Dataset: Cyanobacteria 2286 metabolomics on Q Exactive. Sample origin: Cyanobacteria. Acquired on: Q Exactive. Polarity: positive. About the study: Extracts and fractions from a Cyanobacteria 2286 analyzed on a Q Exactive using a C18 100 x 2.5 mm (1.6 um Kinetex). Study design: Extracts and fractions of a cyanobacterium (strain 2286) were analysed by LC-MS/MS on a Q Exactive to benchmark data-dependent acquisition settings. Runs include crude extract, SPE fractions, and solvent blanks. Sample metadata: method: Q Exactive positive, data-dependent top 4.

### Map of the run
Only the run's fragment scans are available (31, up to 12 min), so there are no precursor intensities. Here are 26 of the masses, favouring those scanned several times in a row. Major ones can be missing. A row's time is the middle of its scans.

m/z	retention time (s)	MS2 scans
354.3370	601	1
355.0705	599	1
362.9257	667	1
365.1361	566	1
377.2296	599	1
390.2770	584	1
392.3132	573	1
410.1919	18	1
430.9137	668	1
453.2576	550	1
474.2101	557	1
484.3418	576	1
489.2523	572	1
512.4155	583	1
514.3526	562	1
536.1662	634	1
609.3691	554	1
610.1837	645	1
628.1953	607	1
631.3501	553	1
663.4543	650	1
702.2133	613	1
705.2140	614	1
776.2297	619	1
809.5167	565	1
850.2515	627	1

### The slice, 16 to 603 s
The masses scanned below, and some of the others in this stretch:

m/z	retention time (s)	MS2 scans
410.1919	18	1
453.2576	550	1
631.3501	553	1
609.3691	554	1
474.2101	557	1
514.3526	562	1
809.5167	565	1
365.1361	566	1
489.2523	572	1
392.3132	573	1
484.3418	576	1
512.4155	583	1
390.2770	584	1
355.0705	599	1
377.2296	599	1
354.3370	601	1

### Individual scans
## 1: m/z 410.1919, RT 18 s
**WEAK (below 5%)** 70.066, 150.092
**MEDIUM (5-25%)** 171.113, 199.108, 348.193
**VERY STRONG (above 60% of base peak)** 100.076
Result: Best ion formula, uncertain: C19H28N3O7+.
Assigned peaks:
- 348.193 = C18H26N3O4+ loss of CH2O3
- 199.108 = C9H15N2O3+
- 171.113 = C8H15N2O2+
- 100.076 = C5H10NO+
Structure candidates for C19H27N3O7 [M+H]+, most likely first:
- 0.28 COc1ccc(C(O)C(NC(=O)C(C)NC(=O)CN2CCOCC2)C(=O)O)cc1
- 0.72 none of these

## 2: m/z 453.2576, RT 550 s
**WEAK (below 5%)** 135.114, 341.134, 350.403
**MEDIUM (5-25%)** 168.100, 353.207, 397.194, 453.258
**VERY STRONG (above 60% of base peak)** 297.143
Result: Best ion formula, uncertain: C21H38N2NaO7+.
Assigned peaks:
- 453.258 = C21H38N2NaO7+ precursor
- 397.194 = C17H30N2NaO7+ loss of C4H8
- 297.143 = C12H22N2NaO5+
- 168.100 = C7H15NNaO2+
Structure candidates for C21H38N2O7 [M+Na]+, most likely first:
- 0.11 CC(C)C(NC(=O)OC(C)(C)C)C(=O)N1CCC(O)C1C(O)CC(=O)OC(C)(C)C
- 0.09 CCOC(=O)C(NC(=O)C(CCC(=O)OC(C)(C)C)NC(=O)OC(C)(C)C)C(C)C
- 0.06 CCOC(C)OCC1CC(C(=O)OC(C)(C)C)N(C(=O)OC(C)(C)C)C1C(N)C=O
- 0.74 none of these

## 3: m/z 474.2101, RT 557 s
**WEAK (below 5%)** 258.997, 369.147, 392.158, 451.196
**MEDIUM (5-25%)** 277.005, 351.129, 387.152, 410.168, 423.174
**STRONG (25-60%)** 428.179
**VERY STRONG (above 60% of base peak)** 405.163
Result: Tentative formulas, best first: C18H37NO11P+, score 0.15.

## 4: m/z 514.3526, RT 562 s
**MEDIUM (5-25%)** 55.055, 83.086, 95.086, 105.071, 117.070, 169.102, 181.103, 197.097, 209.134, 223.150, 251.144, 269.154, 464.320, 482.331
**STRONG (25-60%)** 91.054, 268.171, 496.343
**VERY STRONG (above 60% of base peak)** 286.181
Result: Composition C31H48NO5+; not identified further.
Assigned peaks:
- 496.343 = C31H46NO4+ loss of H2O
- 464.320 = C30H42NO3+
- 286.181 = C18H24NO2+
- 269.154 = C18H21O2+
- 268.171 = C18H22NO+
- 251.144 = C18H19O+
- 223.150 = C17H19+
- 209.134 = C16H17+
- 197.097 = C14H13O+
- 181.103 = C14H13+
- 169.102 = C13H13+
- 117.070 = C9H9+
- 105.071 = C8H9+
- 95.086 = C7H11+
- 91.054 = C7H7+
- 83.086 = C6H11+
- 55.055 = C4H7+

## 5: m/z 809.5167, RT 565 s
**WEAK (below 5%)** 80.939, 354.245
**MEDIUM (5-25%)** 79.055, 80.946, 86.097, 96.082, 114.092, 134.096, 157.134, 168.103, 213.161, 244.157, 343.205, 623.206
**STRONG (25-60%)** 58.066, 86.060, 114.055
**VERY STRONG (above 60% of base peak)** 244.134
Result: Low-mass fragments fit 134.096 C9H12N+, 114.092 C6H12NO+, 114.055 C5H8NO2+, 96.082 C6H10N+, 86.097 C5H12N+, 86.060 C4H8NO+, 79.055 C6H7+, 58.066 C3H8N+.

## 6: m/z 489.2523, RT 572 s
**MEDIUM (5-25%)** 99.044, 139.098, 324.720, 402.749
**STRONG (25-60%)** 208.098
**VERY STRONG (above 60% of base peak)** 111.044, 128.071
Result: Tentatively Jamaicamide B, C#CCCCC(=CCl)CCC(C)C=CCCC(=O)NCCC(=CC(=O)N1C(=O)C=CC1C)OC (C27H37ClN2O4, [M+H]+). Class: Carboxylic acids and derivatives.
Assigned peaks:
- 208.098 = C11H14NO3+
- 128.071 = C6H10NO2+
- 111.044 = C6H7O2+
- 99.044 = C5H7O2+
Structure candidates for C27H37ClN2O4 [M+H]+, most likely first:
- 0.57 Jamaicamide B, C#CCCCC(=CCl)CCC(C)C=CCCC(=O)NCCC(=CC(=O)N1C(=O)C=CC1C)OC
- 0.43 none of these

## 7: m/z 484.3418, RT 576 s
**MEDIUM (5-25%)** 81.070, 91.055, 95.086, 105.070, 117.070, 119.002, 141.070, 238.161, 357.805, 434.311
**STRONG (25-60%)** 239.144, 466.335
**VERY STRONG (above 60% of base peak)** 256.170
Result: Composition C30H46NO4+; not identified further.
Assigned peaks:
- 466.335 = C30H44NO3+ loss of H2O
- 256.170 = C17H22NO+
- 239.144 = C17H19O+
- 238.161 = C17H20N+
- 141.070 = C11H9+
- 117.070 = C9H9+
- 105.070 = C8H9+
- 95.086 = C7H11+
- 91.055 = C7H7+
- 81.070 = C6H9+

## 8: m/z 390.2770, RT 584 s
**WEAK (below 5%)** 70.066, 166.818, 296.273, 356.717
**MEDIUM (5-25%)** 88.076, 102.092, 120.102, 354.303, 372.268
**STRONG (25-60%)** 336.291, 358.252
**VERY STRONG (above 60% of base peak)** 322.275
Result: Putatively Columbamide J (C21H40ClNO3, [M+H]+): CCCCCCC(Cl)CCCCC=CCCC(=O)N(C)C(CO)COC Branching and double-bond position are not determined by this spectrum. Class: Lipids and lipid-like molecules / Fatty Acyls.
Assigned peaks:
- 372.268 = C21H39ClNO2+ loss of H2O
- 358.252 = C20H37ClNO2+ loss of CH4O
- 354.303 = C21H40NO3+ loss of HCl
- 336.291 = C21H38NO2+
- 322.275 = C20H36NO2+
- 120.102 = C5H14NO2+
- 102.092 = C5H12NO+

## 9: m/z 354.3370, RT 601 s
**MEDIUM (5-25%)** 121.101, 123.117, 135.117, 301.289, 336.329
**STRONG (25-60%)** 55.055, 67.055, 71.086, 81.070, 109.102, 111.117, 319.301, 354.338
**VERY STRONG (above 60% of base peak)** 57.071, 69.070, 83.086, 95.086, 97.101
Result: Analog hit: FA 22:1 amide | [M+H]+ | delta +15.9949 | +O. Likely C22H43NO2, observed as [M+H]+. Suggests an extra oxygen (hydroxylated or oxidized form). The scaffold is a hypothesis.
Assigned peaks:
- 354.338 = C22H44NO2+ precursor
- 319.301 = C22H39O+ loss of H2O + NH3
- 135.117 = C10H15+
- 123.117 = C9H15+
- 121.101 = C9H13+
- 111.117 = C8H15+
- 109.102 = C8H13+
- 97.101 = C7H13+
- 95.086 = C7H11+
- 83.086 = C6H11+
- 81.070 = C6H9+
- 71.086 = C5H11+
- 69.070 = C5H9+
- 67.055 = C5H7+
- 57.071 = C4H9+
- 55.055 = C4H7+

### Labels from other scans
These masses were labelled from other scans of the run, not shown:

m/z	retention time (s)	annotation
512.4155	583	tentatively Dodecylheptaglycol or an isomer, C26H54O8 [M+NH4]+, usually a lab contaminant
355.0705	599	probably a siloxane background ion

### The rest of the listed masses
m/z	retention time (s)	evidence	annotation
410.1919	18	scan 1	tentatively C19H28N3O7+
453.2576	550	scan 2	tentatively C21H38N2NaO7+
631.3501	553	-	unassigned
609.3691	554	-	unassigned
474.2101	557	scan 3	unassigned
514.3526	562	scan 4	C31H48NO5+
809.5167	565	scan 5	unassigned
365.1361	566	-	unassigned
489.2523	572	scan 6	tentatively Jamaicamide B, C27H37ClN2O4 [M+H]+
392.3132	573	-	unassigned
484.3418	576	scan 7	C30H46NO4+
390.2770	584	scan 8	putatively Columbamide J or an isomer, C21H40ClNO3 [M+H]+
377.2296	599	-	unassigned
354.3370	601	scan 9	probably C22H43NO2 [M+H]+